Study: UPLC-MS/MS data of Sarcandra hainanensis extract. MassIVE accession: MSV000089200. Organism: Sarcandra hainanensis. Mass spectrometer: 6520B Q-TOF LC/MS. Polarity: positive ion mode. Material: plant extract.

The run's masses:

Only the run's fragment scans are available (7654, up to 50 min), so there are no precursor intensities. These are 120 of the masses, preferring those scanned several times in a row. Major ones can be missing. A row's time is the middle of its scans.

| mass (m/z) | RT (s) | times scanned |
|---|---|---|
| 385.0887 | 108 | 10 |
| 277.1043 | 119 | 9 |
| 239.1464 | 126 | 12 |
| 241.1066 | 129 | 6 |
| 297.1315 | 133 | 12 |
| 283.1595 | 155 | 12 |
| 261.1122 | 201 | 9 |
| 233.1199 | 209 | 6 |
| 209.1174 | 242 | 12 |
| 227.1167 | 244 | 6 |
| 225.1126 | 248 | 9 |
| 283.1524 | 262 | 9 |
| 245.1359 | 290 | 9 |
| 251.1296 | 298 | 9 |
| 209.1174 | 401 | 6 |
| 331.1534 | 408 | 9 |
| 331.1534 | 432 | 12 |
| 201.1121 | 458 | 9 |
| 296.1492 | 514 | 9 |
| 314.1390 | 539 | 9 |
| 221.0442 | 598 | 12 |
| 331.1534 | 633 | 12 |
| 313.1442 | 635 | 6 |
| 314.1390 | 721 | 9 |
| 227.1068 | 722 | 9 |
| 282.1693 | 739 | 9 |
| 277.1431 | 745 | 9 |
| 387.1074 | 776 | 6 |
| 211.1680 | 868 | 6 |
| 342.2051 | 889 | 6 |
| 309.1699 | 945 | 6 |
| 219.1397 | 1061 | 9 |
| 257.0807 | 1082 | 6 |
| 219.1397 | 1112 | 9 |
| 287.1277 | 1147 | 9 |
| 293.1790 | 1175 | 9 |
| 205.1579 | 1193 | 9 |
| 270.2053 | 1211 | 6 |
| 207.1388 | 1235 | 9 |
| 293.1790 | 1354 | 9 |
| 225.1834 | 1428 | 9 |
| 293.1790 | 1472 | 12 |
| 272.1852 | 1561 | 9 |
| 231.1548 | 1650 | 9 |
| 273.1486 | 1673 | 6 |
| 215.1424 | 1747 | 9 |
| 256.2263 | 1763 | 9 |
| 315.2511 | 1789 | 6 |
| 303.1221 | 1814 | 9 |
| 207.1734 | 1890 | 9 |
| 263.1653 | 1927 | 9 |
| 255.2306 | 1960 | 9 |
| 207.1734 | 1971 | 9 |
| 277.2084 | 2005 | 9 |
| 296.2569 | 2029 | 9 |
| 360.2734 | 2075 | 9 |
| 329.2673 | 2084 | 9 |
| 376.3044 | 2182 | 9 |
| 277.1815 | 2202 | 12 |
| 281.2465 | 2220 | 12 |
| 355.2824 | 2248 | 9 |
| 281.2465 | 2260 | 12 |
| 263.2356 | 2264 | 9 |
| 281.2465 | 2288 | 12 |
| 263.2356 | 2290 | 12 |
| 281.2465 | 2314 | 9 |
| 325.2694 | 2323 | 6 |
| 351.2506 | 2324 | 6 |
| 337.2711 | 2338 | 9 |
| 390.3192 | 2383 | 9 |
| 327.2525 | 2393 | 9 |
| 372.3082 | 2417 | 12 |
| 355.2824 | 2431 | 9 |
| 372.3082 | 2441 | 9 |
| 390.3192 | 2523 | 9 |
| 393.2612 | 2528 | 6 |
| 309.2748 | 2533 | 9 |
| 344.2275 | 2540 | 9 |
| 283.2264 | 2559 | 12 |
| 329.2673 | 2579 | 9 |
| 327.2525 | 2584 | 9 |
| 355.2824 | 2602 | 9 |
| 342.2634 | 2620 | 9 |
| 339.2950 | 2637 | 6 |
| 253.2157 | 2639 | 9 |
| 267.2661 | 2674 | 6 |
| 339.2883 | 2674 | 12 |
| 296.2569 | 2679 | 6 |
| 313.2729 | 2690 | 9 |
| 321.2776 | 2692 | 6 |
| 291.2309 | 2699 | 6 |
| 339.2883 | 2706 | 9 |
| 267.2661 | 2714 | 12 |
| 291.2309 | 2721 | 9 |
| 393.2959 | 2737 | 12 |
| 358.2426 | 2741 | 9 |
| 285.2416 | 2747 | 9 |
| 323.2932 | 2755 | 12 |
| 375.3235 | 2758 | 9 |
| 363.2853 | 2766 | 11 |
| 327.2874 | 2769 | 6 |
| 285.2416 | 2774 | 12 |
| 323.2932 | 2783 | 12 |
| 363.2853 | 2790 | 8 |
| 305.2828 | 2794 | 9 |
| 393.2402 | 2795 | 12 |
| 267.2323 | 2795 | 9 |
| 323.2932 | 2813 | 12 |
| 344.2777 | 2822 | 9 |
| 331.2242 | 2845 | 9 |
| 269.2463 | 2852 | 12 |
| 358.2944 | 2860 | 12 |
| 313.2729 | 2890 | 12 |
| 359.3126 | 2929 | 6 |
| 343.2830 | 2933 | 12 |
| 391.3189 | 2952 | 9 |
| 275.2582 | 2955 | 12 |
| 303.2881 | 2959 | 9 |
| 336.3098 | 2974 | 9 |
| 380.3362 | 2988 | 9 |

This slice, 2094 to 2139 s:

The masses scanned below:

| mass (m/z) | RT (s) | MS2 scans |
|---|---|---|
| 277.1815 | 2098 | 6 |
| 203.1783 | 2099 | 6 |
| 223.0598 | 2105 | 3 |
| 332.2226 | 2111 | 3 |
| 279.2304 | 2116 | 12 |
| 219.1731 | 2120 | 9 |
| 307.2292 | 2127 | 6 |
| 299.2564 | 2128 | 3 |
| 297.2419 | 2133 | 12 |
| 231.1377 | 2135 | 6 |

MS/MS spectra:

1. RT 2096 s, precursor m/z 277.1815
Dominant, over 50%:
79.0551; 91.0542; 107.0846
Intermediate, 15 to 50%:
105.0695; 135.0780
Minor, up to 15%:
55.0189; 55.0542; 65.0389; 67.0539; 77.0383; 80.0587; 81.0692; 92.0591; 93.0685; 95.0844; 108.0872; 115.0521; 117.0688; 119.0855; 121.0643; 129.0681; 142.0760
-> Formula C14H25FO4 ([M+H]+), rings plus double bonds: 2. No structure assigned.
Peaks: 117.0688 C9H9+; 115.0521 C9H7+; 95.0844 C7H11+; 93.0685 C7H9+; 81.0692 C6H9+; 67.0539 C5H7+; 55.0542 C4H7+; 55.0189 C3H3O+

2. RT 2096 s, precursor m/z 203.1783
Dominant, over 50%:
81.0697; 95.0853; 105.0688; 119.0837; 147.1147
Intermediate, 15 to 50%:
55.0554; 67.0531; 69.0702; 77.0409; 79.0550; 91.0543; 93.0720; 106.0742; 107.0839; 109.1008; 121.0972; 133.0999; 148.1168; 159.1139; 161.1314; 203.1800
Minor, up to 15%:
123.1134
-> Ion formula C15H23+; adduct and structure open. Estimated probability 1.00.
Peaks: 203.1800 C15H23+ (precursor); 161.1314 C12H17+ (C3H6 lost); 147.1147 C11H15+ (C4H8 lost); 119.0837 C9H11+ (C6H12 lost); 109.1008 C8H13+ (C7H10 lost); 107.0839 C8H11+ (C7H12 lost); 105.0688 C8H9+ (C7H14 lost); 95.0853 C7H11+; 91.0543 C7H7+; 81.0697 C6H9+; 79.0550 C6H7+; 69.0702 C5H9+; 67.0531 C5H7+; 55.0554 C4H7+

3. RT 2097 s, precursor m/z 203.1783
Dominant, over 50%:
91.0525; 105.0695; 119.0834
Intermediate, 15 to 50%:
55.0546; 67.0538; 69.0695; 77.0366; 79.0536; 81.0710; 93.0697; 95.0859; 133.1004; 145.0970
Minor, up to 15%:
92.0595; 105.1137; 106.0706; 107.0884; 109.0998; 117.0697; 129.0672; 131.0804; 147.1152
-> Ion formula C15H23+; adduct and structure open. Estimated probability 1.00.
Peaks: 147.1152 C11H15+ (C4H8 lost); 117.0697 C9H9+ (C6H14 lost); 109.0998 C8H13+ (C7H10 lost); 105.0695 C8H9+ (C7H14 lost); 95.0859 C7H11+; 93.0697 C7H9+; 91.0525 C7H7+; 81.0710 C6H9+; 79.0536 C6H7+; 69.0695 C5H9+; 67.0538 C5H7+; 55.0546 C4H7+

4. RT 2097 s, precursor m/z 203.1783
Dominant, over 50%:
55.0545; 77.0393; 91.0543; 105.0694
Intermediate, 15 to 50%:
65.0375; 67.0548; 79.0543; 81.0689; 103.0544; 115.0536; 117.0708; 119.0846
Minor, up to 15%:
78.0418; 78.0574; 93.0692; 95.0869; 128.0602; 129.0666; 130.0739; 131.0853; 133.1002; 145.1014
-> Ion formula C15H23+; adduct and structure open. Estimated probability 1.00.
Peaks: 119.0846 C9H11+ (C6H12 lost); 117.0708 C9H9+ (C6H14 lost); 105.0694 C8H9+ (C7H14 lost); 103.0544 C8H7+; 93.0692 C7H9+; 91.0543 C7H7+; 81.0689 C6H9+; 79.0543 C6H7+; 77.0393 C6H5+; 67.0548 C5H7+; 65.0375 C5H5+; 55.0545 C4H7+

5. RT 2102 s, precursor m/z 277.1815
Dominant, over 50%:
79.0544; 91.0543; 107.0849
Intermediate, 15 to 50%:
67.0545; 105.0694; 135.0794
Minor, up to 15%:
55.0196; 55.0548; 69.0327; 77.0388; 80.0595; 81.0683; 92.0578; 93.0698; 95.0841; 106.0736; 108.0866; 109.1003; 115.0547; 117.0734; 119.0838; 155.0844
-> Tentative composition C14H29O3S+. This spectrum alone may not be enough to confirm it. Estimated probability 0.51.
Peaks: 135.0794 C9H11O+; 119.0838 C9H11+; 117.0734 C6H13S+; 109.1003 C8H13+; 107.0849 C8H11+; 105.0694 C8H9+; 95.0841 C7H11+; 93.0698 C7H9+; 91.0543 C7H7+; 81.0683 C6H9+; 79.0544 C6H7+; 77.0388 C6H5+; 69.0327 C4H5O+; 67.0545 C5H7+; 55.0548 C4H7+

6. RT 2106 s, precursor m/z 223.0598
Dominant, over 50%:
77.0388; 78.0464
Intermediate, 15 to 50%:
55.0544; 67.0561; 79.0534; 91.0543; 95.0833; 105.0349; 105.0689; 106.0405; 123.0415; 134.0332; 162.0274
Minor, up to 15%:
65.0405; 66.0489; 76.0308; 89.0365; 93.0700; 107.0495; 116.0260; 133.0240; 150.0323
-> Tentatively Fraxidin, COc1cc2ccc(=O)oc2c(O)c1OC or a related isomer (C11H10O5, [M+H]+). Estimated probability 0.64. Likely class: Coumarins and derivatives.
Candidates for C11H10O5 [M+H]+, with the chance of each: Fraxidin, COc1cc2ccc(=O)oc2c(O)c1OC 0.06; Isofraxidin, COc1cc2ccc(=O)oc2c(OC)c1O 0.06; other 0.88
Peaks: 107.0495 C7H7O+; 105.0689 C8H9+; 93.0700 C7H9+; 91.0543 C7H7+; 79.0534 C6H7+; 77.0388 C6H5+; 55.0544 C4H7+

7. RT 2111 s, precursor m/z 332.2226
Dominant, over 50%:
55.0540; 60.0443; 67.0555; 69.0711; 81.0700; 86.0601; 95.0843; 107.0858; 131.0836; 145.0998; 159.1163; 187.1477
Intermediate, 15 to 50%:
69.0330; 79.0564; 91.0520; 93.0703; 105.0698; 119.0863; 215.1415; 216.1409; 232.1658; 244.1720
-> By mass alone: 159.1163 C12H15+, 107.0858 C8H11+, 105.0698 C8H9+, 93.0703 C7H9+, 86.0601 C4H8NO+, 81.0700 C6H9+, 60.0443 C2H6NO+, 55.0540 C4H7+. Formula candidates: C17H34NO3S+ 0.33; C20H30NO3+ 0.20.

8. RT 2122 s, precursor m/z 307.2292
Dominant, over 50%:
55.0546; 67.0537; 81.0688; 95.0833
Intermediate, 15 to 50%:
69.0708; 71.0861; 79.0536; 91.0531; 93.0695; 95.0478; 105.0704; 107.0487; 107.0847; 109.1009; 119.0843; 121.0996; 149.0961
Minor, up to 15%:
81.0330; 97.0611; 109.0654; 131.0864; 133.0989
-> By mass alone: 109.1009 C8H13+, 109.0654 C7H9O+, 105.0704 C8H9+, 93.0695 C7H9+, 71.0861 C5H11+, 69.0708 C5H9+, 55.0546 C4H7+.

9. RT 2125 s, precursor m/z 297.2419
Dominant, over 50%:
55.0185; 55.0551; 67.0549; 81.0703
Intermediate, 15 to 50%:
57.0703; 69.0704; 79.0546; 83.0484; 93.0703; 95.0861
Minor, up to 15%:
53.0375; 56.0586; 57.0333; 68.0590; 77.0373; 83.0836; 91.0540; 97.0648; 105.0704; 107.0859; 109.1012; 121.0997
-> A weak lead: FA 18:2;O, C18H32O3, [M+H]+. Estimated probability 0.67.
Peaks: 109.1012 C8H13+; 107.0859 C8H11+; 105.0704 C8H9+; 97.0648 C6H9O+; 95.0861 C7H11+; 93.0703 C7H9+; 91.0540 C7H7+; 83.0836 C6H11+; 83.0484 C5H7O+; 81.0703 C6H9+; 79.0546 C6H7+; 77.0373 C6H5+; 69.0704 C5H9+; 67.0549 C5H7+; 57.0703 C4H9+; 57.0333 C3H5O+; 55.0551 C4H7+; 55.0185 C3H3O+; 53.0375 C4H5+

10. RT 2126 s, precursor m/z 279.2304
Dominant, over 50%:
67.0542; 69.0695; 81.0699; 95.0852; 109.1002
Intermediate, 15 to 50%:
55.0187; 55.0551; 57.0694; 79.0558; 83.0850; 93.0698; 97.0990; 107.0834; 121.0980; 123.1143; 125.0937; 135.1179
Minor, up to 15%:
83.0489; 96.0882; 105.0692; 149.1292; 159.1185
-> Ion formula C18H31O2+; adduct and structure open. Estimated probability 1.00.
Peaks: 109.1002 C8H13+; 105.0692 C8H9+; 95.0852 C7H11+; 93.0698 C7H9+; 83.0850 C6H11+; 83.0489 C5H7O+; 81.0699 C6H9+; 69.0695 C5H9+; 67.0542 C5H7+; 57.0694 C4H9+; 55.0551 C4H7+; 55.0187 C3H3O+

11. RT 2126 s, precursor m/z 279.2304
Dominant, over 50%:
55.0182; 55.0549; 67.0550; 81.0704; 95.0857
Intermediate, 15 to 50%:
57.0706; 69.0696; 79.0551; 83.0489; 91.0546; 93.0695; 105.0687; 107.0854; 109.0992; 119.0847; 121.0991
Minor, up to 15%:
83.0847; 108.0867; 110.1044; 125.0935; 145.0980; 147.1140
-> Ion formula C18H31O2+; adduct and structure open. Estimated probability 1.00.
Peaks: 119.0847 C9H11+; 109.0992 C8H13+; 107.0854 C8H11+; 105.0687 C8H9+; 95.0857 C7H11+; 93.0695 C7H9+; 91.0546 C7H7+; 83.0847 C6H11+; 83.0489 C5H7O+; 81.0704 C6H9+; 79.0551 C6H7+; 69.0696 C5H9+; 67.0550 C5H7+; 57.0706 C4H9+; 55.0549 C4H7+; 55.0182 C3H3O+

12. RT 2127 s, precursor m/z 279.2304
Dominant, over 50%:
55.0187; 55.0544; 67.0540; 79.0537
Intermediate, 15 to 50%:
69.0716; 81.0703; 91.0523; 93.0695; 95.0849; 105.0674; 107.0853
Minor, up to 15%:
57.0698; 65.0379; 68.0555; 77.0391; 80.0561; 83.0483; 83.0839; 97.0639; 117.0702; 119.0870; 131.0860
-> Ion formula C18H31O2+; adduct and structure open. Estimated probability 1.00.
Peaks: 117.0702 C9H9+; 107.0853 C8H11+; 97.0639 C6H9O+; 95.0849 C7H11+; 93.0695 C7H9+; 91.0523 C7H7+; 83.0839 C6H11+; 83.0483 C5H7O+; 81.0703 C6H9+; 79.0537 C6H7+; 77.0391 C6H5+; 67.0540 C5H7+; 65.0379 C5H5+; 57.0698 C4H9+; 55.0544 C4H7+; 55.0187 C3H3O+

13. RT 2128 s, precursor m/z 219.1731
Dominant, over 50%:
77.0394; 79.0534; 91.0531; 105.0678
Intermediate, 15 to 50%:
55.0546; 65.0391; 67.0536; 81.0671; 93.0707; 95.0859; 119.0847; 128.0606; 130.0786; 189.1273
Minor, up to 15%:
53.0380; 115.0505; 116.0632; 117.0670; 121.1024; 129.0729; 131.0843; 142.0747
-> Ion formula C15H23O+; adduct and structure open. Estimated probability 1.00.
Peaks: 189.1273 C13H17O+ (C2H6 lost); 119.0847 C9H11+; 105.0678 C8H9+; 95.0859 C7H11+; 93.0707 C7H9+; 91.0531 C7H7+; 79.0534 C6H7+; 77.0394 C6H5+; 67.0536 C5H7+; 65.0391 C5H5+; 55.0546 C4H7+; 53.0380 C4H5+

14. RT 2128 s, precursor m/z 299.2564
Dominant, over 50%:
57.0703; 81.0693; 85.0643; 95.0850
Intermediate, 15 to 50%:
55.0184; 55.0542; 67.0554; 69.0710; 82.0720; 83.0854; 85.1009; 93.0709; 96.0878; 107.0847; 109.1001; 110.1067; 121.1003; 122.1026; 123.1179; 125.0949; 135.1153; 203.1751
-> Ion C18H35O3+, likely [M+H]+ of C18H34O3; structure open. Estimated probability 0.84. Likely class: Fatty Acyls.
Peaks: 135.1153 C10H15+; 125.0949 C8H13O+; 109.1001 C8H13+; 107.0847 C8H11+; 95.0850 C7H11+; 93.0709 C7H9+; 85.1009 C6H13+; 85.0643 C5H9O+; 83.0854 C6H11+; 81.0693 C6H9+; 69.0710 C5H9+; 67.0554 C5H7+; 57.0703 C4H9+; 55.0542 C4H7+; 55.0184 C3H3O+

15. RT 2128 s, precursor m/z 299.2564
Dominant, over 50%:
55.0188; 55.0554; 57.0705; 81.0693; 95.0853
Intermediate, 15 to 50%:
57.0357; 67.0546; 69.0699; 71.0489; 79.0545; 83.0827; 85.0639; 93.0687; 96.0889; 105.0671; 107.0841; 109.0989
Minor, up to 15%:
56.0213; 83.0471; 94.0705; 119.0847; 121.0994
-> Ion C18H35O3+, likely [M+H]+ of C18H34O3; structure open. Estimated probability 0.90.
Peaks: 119.0847 C9H11+; 107.0841 C8H11+; 95.0853 C7H11+; 93.0687 C7H9+; 85.0639 C5H9O+; 81.0693 C6H9+; 79.0545 C6H7+; 71.0489 C4H7O+; 69.0699 C5H9+; 67.0546 C5H7+; 57.0705 C4H9+; 55.0554 C4H7+; 55.0188 C3H3O+

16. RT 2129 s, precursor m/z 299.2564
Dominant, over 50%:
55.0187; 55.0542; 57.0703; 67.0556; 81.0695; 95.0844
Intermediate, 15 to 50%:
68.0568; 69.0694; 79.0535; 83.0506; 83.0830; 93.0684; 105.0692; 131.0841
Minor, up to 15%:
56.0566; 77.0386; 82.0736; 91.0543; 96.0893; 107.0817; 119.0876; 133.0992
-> Ion C18H35O3+, likely [M+H]+ of C18H34O3; structure open. Estimated probability 0.82.
Peaks: 105.0692 C8H9+; 95.0844 C7H11+; 93.0684 C7H9+; 91.0543 C7H7+; 81.0695 C6H9+; 79.0535 C6H7+; 77.0386 C6H5+; 69.0694 C5H9+; 57.0703 C4H9+; 55.0542 C4H7+; 55.0187 C3H3O+

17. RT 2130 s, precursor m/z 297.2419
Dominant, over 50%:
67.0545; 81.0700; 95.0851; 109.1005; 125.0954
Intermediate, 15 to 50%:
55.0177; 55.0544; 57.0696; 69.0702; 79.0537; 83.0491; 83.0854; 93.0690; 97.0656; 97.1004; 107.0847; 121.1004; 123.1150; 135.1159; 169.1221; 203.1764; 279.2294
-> A weak lead: FA 18:1;O2, C18H34O4, [M+H-H2O]+. Estimated probability 0.53.
Peaks: 279.2294 C18H31O2+ (H2O lost); 203.1764 C15H23+; 169.1221 C10H17O2+; 135.1159 C10H15+; 125.0954 C8H13O+; 123.1150 C9H15+; 109.1005 C8H13+; 107.0847 C8H11+; 97.1004 C7H13+; 97.0656 C6H9O+; 95.0851 C7H11+; 93.0690 C7H9+; 83.0854 C6H11+; 83.0491 C5H7O+; 81.0700 C6H9+; 79.0537 C6H7+; 69.0702 C5H9+; 67.0545 C5H7+; 57.0696 C4H9+; 55.0544 C4H7+; 55.0177 C3H3O+

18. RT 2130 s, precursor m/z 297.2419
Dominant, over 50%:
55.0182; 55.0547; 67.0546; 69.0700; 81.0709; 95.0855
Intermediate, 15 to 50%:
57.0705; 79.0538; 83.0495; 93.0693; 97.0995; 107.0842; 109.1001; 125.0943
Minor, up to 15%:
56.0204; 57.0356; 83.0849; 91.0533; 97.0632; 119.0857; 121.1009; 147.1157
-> A weak lead: FA 18:2;O, C18H32O3, [M+H]+. Estimated probability 0.67.
Peaks: 147.1157 C11H15+; 125.0943 C8H13O+; 119.0857 C9H11+; 109.1001 C8H13+; 107.0842 C8H11+; 97.0995 C7H13+; 97.0632 C6H9O+; 95.0855 C7H11+; 93.0693 C7H9+; 91.0533 C7H7+; 83.0849 C6H11+; 83.0495 C5H7O+; 81.0709 C6H9+; 79.0538 C6H7+; 69.0700 C5H9+; 67.0546 C5H7+; 57.0705 C4H9+; 55.0547 C4H7+; 55.0182 C3H3O+

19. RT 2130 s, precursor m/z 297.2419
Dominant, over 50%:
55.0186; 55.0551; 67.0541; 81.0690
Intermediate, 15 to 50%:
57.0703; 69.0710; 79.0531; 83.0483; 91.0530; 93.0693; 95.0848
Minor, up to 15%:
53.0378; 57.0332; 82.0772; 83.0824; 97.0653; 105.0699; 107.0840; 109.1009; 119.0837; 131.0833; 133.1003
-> A weak lead: FA 18:2;O, C18H32O3, [M+H]+. Estimated probability 0.66.
Peaks: 119.0837 C9H11+; 109.1009 C8H13+; 107.0840 C8H11+; 105.0699 C8H9+; 97.0653 C6H9O+; 95.0848 C7H11+; 93.0693 C7H9+; 91.0530 C7H7+; 83.0483 C5H7O+; 81.0690 C6H9+; 79.0531 C6H7+; 69.0710 C5H9+; 67.0541 C5H7+; 57.0703 C4H9+; 57.0332 C3H5O+; 55.0551 C4H7+; 55.0186 C3H3O+; 53.0378 C4H5+

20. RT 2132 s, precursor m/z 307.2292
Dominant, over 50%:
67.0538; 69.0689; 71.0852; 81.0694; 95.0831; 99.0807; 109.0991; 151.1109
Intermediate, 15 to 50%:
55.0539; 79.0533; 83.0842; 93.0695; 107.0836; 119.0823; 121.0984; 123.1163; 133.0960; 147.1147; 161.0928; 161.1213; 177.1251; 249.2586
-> By mass alone: 123.1163 C9H15+, 93.0695 C7H9+, 83.0842 C6H11+, 71.0852 C5H11+, 69.0689 C5H9+, 55.0539 C4H7+.

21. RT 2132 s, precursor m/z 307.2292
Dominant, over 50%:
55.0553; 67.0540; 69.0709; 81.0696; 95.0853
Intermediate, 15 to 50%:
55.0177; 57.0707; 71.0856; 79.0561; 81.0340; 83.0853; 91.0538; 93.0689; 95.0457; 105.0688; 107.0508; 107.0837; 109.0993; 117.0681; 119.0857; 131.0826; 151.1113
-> Formula candidates: C16H35O3S+ 0.69. Top candidate: [M+H]+ of C16H34O3S. If C16H35O3S+: peaks explained: 151.1113 C10H15O+, 119.0857 C9H11+, 109.0993 C8H13+, 107.0837 C8H11+, 107.0508 C4H11OS+, 105.0688 C8H9+, 95.0853 C7H11+, 93.0689 C7H9+, 91.0538 C7H7+, 83.0853 C6H11+, 81.0696 C6H9+, 81.0340 C5H5O+, 71.0856 C5H11+, 69.0709 C5H9+, 67.0540 C5H7+, 57.0707 C4H9+, 55.0553 C4H7+, 55.0177 C3H3O+.

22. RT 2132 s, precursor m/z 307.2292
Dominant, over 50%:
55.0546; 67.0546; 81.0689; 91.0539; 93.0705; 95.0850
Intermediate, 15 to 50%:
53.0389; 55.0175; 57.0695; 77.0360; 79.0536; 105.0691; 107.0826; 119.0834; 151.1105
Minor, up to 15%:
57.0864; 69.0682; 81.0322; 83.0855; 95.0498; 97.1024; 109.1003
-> Formula candidates: C16H35O3S+ 0.66. Top candidate: [M+H]+ of C16H34O3S. If C16H35O3S+: fragments: 151.1105 C10H15O+, 119.0834 C9H11+, 109.1003 C8H13+, 105.0691 C8H9+, 95.0850 C7H11+, 95.0498 C6H7O+, 93.0705 C7H9+, 91.0539 C7H7+, 83.0855 C6H11+, 81.0689 C6H9+, 81.0322 C5H5O+, 79.0536 C6H7+, 69.0682 C5H9+, 67.0546 C5H7+, 57.0695 C4H9+, 55.0546 C4H7+, 55.0175 C3H3O+, 53.0389 C4H5+.

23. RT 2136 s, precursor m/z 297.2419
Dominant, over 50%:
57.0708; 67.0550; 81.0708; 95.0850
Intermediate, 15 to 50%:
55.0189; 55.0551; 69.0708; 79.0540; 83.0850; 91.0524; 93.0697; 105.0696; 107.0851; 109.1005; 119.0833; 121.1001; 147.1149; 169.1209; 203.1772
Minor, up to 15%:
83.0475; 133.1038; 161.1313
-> A weak lead: FA 18:1;O2, C18H34O4, [M+H-H2O]+. Estimated probability 0.51.
Peaks: 203.1772 C15H23+; 169.1209 C10H17O2+; 161.1313 C12H17+; 147.1149 C11H15+; 109.1005 C8H13+; 107.0851 C8H11+; 105.0696 C8H9+; 95.0850 C7H11+; 93.0697 C7H9+; 91.0524 C7H7+; 83.0850 C6H11+; 83.0475 C5H7O+; 81.0708 C6H9+; 79.0540 C6H7+; 69.0708 C5H9+; 67.0550 C5H7+; 57.0708 C4H9+; 55.0551 C4H7+; 55.0189 C3H3O+

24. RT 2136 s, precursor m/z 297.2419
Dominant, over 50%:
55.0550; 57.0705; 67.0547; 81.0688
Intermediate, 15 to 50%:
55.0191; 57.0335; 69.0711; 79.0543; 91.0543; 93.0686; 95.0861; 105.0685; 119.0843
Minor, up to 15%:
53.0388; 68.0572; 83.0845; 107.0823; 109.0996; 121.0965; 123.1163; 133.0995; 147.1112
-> A weak lead: FA 18:2;O, C18H32O3, [M+H]+. Estimated probability 0.57.
Peaks: 123.1163 C9H15+; 119.0843 C9H11+; 109.0996 C8H13+; 105.0685 C8H9+; 95.0861 C7H11+; 93.0686 C7H9+; 91.0543 C7H7+; 83.0845 C6H11+; 81.0688 C6H9+; 79.0543 C6H7+; 69.0711 C5H9+; 67.0547 C5H7+; 57.0705 C4H9+; 57.0335 C3H5O+; 55.0550 C4H7+; 53.0388 C4H5+

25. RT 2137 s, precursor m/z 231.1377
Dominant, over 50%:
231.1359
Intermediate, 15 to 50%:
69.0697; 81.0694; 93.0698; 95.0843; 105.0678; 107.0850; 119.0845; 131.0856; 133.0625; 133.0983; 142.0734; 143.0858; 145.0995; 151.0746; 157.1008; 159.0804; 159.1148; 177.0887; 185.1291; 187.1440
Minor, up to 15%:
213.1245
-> Ion formula C15H19O2+; adduct and structure open. Estimated probability 1.00. Likely class: Prenol lipids.
Candidates, with the chance of each: Dehydrocostus lactone, C=C1C(=O)OC2C1CCC(=C)C1CCC(=C)C12 as [M+H]+ 0.20; parthenolide, C=C1C(=O)OC2C1CCC(C)=CCCC1(C)OC21 as [M+H-H2O]+ 0.07; CC1=CCCC2(C)CC3OC(=O)C(C)=C3C=C12 as [M+H]+ 0.04; other 0.69
Peaks: 231.1359 C15H19O2+ (precursor); 213.1245 C15H17O+ (H2O lost); 177.0887 C11H13O2+ (C4H6 lost); 159.1148 C12H15+ (C3H4O2 lost); 159.0804 C11H11O+ (C4H8O lost); 157.1008 C12H13+ (C3H6O2 lost); 151.0746 C9H11O2+ (C6H8 lost); 143.0858 C11H11+ (C4H8O2 lost); 119.0845 C9H11+; 107.0850 C8H11+; 105.0678 C8H9+; 95.0843 C7H11+; 93.0698 C7H9+; 81.0694 C6H9+; 69.0697 C5H9+

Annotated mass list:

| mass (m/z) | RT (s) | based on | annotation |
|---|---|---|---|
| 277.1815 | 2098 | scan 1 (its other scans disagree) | probably C14H25FO4 [M+H]+ |
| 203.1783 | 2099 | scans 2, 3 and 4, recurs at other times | C15H23+ (perhaps background, or a peak's tail) |
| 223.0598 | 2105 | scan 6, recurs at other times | tentatively Fraxidin or an isomer, C11H10O5 [M+H]+ (perhaps background, or a peak's tail) |
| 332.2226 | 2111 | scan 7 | unlabelled |
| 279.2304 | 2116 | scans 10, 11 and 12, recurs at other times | C18H31O2+ (perhaps background, or a peak's tail) |
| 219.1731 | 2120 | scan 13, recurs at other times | C15H23O+ (perhaps background, or a peak's tail) |
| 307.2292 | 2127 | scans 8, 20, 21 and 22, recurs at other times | unlabelled (perhaps background, or a peak's tail) |
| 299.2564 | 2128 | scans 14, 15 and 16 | probably C18H34O3 [M+H]+ |
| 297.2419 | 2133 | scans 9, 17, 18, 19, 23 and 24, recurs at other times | tentatively FA 18:2;O, C18H32O3 [M+H]+ (perhaps background, or a peak's tail) |
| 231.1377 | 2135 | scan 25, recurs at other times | C15H19O2+ (perhaps background, or a peak's tail) |